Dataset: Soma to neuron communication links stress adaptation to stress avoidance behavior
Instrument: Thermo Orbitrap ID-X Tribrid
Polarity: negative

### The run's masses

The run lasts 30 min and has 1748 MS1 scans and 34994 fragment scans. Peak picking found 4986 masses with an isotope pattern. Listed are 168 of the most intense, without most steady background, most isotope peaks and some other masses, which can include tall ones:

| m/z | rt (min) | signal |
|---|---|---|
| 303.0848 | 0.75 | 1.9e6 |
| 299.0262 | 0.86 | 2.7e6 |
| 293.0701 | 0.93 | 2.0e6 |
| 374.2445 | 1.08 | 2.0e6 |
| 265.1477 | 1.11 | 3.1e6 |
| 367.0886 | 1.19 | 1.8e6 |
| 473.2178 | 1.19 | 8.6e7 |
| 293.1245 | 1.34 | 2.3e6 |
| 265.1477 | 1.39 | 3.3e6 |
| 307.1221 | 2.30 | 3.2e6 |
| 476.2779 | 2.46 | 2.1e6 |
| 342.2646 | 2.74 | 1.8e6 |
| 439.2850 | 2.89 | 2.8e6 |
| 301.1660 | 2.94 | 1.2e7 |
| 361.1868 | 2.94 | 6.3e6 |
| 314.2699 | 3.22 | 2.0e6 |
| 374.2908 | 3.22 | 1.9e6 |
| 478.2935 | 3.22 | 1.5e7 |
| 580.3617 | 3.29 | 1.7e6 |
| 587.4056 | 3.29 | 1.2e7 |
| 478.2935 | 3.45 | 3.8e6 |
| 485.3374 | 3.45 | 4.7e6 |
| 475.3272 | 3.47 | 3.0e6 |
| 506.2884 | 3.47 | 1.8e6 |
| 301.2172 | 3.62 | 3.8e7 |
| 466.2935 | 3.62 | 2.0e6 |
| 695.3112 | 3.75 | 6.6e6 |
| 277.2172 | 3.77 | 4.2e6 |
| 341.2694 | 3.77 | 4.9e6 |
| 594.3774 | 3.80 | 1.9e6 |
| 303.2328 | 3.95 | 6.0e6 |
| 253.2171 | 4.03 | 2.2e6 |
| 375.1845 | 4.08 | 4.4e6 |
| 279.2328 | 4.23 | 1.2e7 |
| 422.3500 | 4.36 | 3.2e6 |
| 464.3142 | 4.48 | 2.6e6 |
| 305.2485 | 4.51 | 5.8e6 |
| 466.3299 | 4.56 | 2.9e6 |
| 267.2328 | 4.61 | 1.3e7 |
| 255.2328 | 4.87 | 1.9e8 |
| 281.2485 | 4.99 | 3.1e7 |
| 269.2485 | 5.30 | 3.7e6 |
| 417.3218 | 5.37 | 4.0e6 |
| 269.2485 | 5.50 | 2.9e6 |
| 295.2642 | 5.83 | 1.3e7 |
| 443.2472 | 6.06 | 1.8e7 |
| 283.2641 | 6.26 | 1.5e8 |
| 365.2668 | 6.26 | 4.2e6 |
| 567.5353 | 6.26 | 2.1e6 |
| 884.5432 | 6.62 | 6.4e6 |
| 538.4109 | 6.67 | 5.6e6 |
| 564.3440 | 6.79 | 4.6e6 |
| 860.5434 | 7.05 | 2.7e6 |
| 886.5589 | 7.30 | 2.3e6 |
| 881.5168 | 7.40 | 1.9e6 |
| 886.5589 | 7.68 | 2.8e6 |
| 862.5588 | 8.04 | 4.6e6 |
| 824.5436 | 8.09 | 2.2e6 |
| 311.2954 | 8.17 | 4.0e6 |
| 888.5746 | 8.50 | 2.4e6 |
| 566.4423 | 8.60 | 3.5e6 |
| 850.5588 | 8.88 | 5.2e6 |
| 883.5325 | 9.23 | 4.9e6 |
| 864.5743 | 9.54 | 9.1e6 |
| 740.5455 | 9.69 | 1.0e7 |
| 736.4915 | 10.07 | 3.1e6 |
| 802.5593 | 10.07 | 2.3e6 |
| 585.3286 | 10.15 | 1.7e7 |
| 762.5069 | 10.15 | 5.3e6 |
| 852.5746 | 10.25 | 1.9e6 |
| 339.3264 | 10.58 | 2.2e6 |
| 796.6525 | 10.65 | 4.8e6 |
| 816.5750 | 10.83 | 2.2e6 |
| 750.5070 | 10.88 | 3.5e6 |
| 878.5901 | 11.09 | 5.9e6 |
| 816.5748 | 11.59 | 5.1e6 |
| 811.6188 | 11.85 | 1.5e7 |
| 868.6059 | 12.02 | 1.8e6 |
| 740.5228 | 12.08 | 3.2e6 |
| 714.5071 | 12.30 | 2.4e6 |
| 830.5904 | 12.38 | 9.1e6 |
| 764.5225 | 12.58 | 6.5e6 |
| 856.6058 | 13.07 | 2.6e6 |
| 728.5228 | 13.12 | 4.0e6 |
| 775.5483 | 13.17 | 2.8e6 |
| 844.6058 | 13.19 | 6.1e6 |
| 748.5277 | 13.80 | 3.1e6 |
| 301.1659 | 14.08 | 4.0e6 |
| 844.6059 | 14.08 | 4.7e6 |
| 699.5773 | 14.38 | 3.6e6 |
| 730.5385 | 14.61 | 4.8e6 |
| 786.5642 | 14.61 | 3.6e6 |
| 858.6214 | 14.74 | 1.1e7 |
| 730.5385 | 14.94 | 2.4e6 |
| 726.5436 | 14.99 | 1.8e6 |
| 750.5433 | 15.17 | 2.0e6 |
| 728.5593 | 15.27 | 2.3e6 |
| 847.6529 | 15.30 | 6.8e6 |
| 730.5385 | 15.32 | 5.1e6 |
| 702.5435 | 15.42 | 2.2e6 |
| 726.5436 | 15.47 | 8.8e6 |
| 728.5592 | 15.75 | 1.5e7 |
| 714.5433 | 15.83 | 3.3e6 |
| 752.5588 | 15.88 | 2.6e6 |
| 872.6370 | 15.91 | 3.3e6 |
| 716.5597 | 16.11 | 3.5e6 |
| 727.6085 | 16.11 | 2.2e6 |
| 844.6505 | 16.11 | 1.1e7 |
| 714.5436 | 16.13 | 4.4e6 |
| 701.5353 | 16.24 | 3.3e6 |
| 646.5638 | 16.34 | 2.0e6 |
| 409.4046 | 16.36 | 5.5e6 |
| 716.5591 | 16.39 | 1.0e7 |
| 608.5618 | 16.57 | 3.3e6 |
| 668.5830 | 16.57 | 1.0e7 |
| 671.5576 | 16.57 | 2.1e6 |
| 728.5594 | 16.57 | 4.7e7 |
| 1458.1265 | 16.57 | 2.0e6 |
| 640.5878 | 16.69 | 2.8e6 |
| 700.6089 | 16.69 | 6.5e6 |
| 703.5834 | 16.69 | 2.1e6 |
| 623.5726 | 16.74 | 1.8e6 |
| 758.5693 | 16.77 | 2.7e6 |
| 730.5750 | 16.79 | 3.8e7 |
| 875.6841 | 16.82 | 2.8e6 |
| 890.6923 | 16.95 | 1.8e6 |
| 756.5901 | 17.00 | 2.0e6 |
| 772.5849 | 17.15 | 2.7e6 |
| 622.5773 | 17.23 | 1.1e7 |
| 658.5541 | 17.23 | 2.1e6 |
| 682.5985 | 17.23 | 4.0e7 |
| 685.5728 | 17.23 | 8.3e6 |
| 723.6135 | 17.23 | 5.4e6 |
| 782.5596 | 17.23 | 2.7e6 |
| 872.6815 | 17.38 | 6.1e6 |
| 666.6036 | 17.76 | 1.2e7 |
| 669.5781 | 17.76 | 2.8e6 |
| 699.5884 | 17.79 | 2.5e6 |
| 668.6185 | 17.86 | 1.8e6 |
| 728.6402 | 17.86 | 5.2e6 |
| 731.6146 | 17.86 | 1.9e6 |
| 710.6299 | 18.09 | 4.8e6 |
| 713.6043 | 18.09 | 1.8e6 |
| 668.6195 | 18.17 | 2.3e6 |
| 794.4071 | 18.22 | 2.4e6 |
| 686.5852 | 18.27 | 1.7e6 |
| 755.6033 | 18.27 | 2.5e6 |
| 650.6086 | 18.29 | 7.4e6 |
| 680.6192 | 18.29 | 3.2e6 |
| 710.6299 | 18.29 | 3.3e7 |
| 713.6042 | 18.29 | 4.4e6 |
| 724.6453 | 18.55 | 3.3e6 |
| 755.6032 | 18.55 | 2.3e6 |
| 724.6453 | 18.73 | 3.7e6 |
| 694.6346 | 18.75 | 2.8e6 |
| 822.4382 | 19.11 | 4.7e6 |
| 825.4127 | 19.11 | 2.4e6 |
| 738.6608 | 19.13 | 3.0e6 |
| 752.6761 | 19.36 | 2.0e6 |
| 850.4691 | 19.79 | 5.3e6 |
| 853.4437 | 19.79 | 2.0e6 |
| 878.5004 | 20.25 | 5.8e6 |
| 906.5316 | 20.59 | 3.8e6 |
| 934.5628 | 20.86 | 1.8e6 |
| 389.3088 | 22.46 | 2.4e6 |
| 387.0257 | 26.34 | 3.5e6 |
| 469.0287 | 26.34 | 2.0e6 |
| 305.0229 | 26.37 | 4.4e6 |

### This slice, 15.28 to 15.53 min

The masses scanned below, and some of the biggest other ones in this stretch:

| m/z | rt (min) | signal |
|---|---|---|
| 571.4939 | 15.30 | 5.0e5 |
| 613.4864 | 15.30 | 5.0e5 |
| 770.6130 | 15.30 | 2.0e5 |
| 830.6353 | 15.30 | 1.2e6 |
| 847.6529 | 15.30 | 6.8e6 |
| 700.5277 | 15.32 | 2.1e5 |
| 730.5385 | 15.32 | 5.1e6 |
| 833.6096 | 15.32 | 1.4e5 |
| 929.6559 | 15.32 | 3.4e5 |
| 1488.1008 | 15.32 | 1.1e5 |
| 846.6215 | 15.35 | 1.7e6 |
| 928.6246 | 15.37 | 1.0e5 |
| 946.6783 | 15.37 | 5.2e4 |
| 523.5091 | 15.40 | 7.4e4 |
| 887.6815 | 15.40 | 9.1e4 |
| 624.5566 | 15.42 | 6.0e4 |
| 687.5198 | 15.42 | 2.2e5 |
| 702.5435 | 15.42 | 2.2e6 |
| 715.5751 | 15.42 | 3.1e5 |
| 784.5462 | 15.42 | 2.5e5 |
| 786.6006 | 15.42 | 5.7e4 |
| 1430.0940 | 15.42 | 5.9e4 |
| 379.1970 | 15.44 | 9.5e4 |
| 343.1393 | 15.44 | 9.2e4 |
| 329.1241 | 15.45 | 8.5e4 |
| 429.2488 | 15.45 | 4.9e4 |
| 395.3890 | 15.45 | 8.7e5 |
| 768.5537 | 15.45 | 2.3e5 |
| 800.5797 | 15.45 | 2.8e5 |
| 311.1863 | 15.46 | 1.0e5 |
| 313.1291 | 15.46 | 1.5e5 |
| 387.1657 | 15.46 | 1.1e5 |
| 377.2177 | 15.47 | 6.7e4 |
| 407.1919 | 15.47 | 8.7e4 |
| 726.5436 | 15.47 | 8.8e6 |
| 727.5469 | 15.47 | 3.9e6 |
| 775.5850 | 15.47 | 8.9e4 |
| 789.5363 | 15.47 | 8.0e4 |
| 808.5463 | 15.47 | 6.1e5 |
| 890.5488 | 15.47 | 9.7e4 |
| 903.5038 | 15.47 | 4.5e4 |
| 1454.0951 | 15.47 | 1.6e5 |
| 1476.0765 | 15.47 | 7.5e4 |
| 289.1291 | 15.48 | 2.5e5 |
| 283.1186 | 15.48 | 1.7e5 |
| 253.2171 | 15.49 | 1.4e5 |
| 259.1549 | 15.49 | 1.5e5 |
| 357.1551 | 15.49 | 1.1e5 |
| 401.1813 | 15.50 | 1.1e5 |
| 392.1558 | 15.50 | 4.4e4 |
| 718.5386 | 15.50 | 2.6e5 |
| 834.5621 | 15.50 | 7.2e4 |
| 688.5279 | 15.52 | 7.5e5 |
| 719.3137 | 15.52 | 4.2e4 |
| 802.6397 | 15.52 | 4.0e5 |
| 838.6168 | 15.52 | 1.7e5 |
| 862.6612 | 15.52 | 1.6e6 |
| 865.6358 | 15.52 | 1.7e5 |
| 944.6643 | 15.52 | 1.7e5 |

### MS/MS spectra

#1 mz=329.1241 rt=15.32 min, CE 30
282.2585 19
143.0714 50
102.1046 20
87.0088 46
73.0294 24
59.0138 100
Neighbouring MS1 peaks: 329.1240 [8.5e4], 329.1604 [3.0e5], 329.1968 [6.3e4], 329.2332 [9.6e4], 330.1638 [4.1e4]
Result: Ion formula probably C15H21O8-. A better scan would help confirm this. Confidence 0.82. The spectrum may be mixed.

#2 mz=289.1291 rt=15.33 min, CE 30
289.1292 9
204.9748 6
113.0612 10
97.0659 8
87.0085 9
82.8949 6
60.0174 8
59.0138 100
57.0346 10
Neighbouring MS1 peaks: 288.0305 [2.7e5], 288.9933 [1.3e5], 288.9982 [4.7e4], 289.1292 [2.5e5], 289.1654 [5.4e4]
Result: Ion formula probably C13H21O7-. Confidence 0.77. The spectrum may be mixed.

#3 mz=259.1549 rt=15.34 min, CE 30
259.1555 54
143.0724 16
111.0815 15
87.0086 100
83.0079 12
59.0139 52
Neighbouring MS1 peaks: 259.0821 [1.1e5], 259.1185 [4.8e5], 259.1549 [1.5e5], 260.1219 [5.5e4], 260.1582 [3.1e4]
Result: Fragment formulas: 87.0086 C3H3O3-, 59.0139 C2H3O2-. Ion C13H23O5-, likely [M+HCOO]- of C12H22O3; structure open. Confidence 0.72. The spectrum may be mixed.

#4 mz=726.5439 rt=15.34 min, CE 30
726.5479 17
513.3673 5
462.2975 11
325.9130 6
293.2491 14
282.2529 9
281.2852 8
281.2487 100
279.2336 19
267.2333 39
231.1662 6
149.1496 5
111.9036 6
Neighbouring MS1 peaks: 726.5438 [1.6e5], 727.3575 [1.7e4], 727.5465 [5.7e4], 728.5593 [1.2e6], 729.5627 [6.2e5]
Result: Assigned product ions: 293.2491 C19H33O2-, 281.2852 C19H37O-, 281.2487 C18H33O2-, 279.2336 C18H31O2-, 267.2333 C17H31O2-. Ion C41H77NO7P-, likely [M-H]- of C41H78NO7P; structure open. Confidence 0.97. Likely class: Glycerophospholipids.

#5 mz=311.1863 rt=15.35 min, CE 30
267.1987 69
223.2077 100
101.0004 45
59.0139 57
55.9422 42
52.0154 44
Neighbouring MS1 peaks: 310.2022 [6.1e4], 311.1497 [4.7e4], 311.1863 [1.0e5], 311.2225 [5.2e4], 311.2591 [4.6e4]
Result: Ion formula probably C17H27O5-. The spectrum may be mixed.

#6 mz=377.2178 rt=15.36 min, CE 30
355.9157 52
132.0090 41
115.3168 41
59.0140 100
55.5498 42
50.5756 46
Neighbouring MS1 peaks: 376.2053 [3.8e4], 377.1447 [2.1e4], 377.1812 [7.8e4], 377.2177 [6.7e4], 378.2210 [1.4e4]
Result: Ion formula C18H33O8-; adduct and structure open. A better scan would help confirm this. Much of the strong signal is not assigned to this ion. The spectrum may be mixed.

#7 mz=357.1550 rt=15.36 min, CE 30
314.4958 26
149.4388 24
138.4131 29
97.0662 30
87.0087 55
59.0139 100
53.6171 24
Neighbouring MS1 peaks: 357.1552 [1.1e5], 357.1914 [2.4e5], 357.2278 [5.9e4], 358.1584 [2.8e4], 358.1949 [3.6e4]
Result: Fragment formulas: 97.0662 C6H9O-, 87.0087 C3H3O3-, 59.0139 C2H3O2-. Ion formula C17H25O8-; adduct and structure open. Confidence 0.97. The spectrum may be mixed.

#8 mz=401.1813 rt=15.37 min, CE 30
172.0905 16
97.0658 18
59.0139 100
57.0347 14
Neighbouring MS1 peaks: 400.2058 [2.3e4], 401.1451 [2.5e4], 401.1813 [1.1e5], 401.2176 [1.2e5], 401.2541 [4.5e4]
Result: Peaks explained: 97.0658 C6H9O-, 59.0139 C2H3O2-. Ion formula probably C19H29O9-. Confidence 0.72. The spectrum may be mixed.

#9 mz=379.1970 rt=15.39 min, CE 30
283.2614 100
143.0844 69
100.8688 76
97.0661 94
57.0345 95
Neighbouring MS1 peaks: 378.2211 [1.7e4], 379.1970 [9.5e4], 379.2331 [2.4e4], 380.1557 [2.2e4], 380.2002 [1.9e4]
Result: Ion formula probably C17H31O9-. A better scan would help confirm this. Much of the strong signal is not assigned to this ion.

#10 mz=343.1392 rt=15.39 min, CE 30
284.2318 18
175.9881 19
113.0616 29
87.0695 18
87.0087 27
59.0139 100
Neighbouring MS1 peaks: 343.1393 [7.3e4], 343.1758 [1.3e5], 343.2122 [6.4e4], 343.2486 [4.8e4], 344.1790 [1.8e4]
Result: Ion formula probably C16H23O8-. Confidence 0.69. The spectrum may be mixed.

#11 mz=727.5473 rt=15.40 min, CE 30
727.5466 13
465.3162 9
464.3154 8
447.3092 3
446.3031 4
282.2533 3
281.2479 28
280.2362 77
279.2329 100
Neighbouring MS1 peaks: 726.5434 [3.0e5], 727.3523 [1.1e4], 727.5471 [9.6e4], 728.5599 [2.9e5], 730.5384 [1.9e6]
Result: Probably PE O-36:3, C41H78NO7P, as [M-H]-. What was isolated is the M+1 isotope of that ion. Confidence 0.89.

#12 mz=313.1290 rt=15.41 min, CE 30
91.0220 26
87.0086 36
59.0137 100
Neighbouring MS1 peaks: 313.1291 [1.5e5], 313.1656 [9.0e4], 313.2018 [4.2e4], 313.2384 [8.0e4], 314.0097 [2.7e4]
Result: Ion formula probably C15H21O7-. A better scan would help confirm this. Confidence 0.81. The spectrum may be mixed.

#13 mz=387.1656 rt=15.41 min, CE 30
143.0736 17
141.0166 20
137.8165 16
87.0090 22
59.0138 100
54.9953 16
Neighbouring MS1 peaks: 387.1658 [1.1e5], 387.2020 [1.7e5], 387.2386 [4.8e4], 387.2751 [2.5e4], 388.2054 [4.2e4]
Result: Ion formula C18H27O9-; adduct and structure open. A better scan would help confirm this. Confidence 0.95. The spectrum may be mixed.

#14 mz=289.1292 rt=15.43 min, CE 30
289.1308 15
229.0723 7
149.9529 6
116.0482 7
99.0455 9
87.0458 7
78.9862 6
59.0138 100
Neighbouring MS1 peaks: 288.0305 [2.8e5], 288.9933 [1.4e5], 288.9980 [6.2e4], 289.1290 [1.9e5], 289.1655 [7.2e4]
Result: Assigned ions: 229.0723 C10H13O6-, 99.0455 C5H7O2-, 87.0458 C4H7O2-, 59.0138 C2H3O2-. Ion formula probably C13H21O7-. Confidence 0.65. The spectrum may be mixed.

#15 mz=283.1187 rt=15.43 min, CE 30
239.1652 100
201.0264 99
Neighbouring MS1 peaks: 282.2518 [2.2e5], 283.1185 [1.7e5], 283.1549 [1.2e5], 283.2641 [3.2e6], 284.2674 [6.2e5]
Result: Ion formula C14H19O6-; adduct and structure open. A better scan would help confirm this. The spectrum may be mixed.

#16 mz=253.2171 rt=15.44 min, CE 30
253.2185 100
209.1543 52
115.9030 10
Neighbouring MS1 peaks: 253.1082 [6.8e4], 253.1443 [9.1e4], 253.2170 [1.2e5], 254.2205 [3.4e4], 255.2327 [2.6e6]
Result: Ion C16H29O2-, likely [M-H]- of C16H30O2; structure open. A better scan would help confirm this. Confidence 0.73. The spectrum may be mixed.

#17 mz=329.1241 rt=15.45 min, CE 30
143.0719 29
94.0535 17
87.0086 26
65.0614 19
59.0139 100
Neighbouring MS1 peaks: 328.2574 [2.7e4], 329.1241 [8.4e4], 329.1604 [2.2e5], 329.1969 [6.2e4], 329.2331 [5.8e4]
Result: Ion formula probably C15H21O8-. A better scan would help confirm this. Confidence 0.83. The spectrum may be mixed.

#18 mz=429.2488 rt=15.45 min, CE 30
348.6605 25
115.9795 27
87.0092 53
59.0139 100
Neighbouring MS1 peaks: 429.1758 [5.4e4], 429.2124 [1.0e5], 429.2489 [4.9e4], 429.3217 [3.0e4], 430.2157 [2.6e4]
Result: Ion formula C22H37O8-; adduct and structure open. Confidence 0.90.

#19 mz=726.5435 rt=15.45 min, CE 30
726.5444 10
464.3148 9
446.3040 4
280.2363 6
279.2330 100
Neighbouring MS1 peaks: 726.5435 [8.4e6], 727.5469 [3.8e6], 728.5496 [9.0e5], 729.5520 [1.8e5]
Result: Ion C41H77NO7P-, likely [M-H]- of C41H78NO7P; structure open. Confidence 1.00. Likely class: Glycerophospholipids.

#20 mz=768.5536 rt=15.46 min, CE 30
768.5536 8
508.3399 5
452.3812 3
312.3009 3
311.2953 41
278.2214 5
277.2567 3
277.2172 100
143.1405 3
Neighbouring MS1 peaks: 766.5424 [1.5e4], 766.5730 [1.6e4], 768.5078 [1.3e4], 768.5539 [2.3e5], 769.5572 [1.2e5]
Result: Assigned ions: 508.3399 C25H51NO7P-, 311.2953 C20H39O2-, 277.2172 C18H29O2-. Ion C43H79NO8P-, likely [M-H]- of C43H80NO8P; structure open. Confidence 1.00. Likely class: Glycerophospholipids.

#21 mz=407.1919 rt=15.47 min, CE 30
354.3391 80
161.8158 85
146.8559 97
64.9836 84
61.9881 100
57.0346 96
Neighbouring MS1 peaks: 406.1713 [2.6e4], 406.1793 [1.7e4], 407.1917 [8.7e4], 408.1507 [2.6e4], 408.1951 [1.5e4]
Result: Ion formula C18H31O10-; adduct and structure open. A better scan would help confirm this. Much of the strong signal is not assigned to this ion.

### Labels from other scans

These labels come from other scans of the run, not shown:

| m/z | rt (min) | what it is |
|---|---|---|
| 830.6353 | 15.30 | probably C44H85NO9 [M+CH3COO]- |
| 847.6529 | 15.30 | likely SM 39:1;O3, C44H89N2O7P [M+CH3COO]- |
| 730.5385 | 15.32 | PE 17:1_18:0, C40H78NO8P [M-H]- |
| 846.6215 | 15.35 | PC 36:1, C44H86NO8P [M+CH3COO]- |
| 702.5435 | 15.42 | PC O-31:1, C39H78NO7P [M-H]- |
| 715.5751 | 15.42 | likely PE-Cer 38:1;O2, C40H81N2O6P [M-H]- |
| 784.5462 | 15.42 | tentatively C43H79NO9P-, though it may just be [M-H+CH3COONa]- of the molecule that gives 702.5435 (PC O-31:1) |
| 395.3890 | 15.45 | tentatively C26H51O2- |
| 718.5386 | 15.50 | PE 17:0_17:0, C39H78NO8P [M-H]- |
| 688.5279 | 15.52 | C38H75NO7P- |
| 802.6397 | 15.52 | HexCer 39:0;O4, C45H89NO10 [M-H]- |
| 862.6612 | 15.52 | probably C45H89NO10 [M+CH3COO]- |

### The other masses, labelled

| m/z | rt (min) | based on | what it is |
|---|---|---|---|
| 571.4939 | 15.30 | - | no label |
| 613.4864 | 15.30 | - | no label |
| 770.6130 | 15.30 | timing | probably [M-H]- of the molecule that gives 830.6353 (C44H85NO9) |
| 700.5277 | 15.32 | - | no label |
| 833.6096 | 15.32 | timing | probably [M+NO3]- of the molecule that gives 830.6353 (C44H85NO9) |
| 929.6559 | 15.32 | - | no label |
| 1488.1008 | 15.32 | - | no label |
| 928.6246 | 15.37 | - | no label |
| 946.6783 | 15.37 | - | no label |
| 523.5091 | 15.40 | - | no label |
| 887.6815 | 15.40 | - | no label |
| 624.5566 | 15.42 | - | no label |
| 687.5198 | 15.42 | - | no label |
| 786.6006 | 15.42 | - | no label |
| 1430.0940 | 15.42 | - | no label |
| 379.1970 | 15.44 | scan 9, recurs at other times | tentatively C17H31O9- (the spectrum may be mixed) (perhaps background, or a peak's tail) |
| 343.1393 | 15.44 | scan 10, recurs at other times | tentatively C16H23O8- (the spectrum may be mixed) (perhaps background, or a peak's tail) |
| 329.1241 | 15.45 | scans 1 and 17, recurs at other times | tentatively C15H21O8- (the spectrum may be mixed) (perhaps background, or a peak's tail) |
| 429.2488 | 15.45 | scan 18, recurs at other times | C22H37O8- (perhaps background, or a peak's tail) |
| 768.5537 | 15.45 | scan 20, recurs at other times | probably C43H80NO8P [M-H]- (perhaps background, or a peak's tail) |
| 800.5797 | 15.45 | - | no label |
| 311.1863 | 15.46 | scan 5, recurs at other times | tentatively C17H27O5- (the spectrum may be mixed) (perhaps background, or a peak's tail) |
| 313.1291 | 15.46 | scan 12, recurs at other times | tentatively C15H21O7- (the spectrum may be mixed) (perhaps background, or a peak's tail) |
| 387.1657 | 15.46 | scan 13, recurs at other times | probably C18H27O9- (the spectrum may be mixed) (perhaps background, or a peak's tail) |
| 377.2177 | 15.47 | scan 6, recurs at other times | probably C18H33O8- (the spectrum may be mixed) (perhaps background, or a peak's tail) |
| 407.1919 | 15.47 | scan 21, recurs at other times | probably C18H31O10- (the spectrum may be mixed) (perhaps background, or a peak's tail) |
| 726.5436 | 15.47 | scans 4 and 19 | probably C41H78NO7P [M-H]- |
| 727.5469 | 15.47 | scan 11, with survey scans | probably an isotope peak of 726.5436 |
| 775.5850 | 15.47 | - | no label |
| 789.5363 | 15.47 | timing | probably [M+NO3]- of the molecule that gives 726.5436 (C41H78NO7P) |
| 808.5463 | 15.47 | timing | probably [M-H+CH3COONa]- of the molecule that gives 726.5436 (C41H78NO7P) |
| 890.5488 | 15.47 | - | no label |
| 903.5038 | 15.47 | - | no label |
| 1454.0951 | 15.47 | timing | probably [2M-H]- of the molecule that gives 726.5436 (C41H78NO7P) |
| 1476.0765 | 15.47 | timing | probably [2M+Na-2H]- of the molecule that gives 726.5436 (C41H78NO7P) |
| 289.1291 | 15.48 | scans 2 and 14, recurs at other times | tentatively C13H21O7- (the spectrum may be mixed) (perhaps background, or a peak's tail) |
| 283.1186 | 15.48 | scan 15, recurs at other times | probably C14H19O6- (the spectrum may be mixed) (perhaps background, or a peak's tail) |
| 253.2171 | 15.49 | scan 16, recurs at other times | probably C16H30O2 [M-H]- (the spectrum may be mixed) (perhaps background, or a peak's tail) |
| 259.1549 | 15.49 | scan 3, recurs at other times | probably C12H22O3 [M+HCOO]- (the spectrum may be mixed) (perhaps background, or a peak's tail) |
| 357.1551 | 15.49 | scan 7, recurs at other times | C17H25O8- (the spectrum may be mixed) (perhaps background, or a peak's tail) |
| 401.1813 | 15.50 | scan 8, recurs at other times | tentatively C19H29O9- (the spectrum may be mixed) (perhaps background, or a peak's tail) |
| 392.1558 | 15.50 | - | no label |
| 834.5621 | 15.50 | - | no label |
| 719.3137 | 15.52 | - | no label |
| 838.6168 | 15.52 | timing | probably [M+Cl]- of the molecule that gives 802.6397 (HexCer 39:0;O4) |
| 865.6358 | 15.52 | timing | probably [M+NO3]- of the molecule that gives 802.6397 (HexCer 39:0;O4) |
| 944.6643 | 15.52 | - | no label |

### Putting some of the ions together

- At 15.30 min, 3 masses probably come from one molecule, C44H85NO9: 830.6353 [M+CH3COO]-, 770.6130 [M-H]- and 833.6096 [M+NO3]-.
- At 15.47 min, 5 masses probably come from one molecule, C41H78NO7P: 726.5436 [M-H]-, 789.5363 [M+NO3]-, 808.5463 [M-H+CH3COONa]-, 1454.0951 [2M-H]- and 1476.0765 [2M+Na-2H]-.
- At 15.52 min, 3 masses probably come from one molecule, HexCer 39:0;O4 (C45H89NO10): 802.6397 [M-H]-, 838.6168 [M+Cl]- and 865.6358 [M+NO3]-.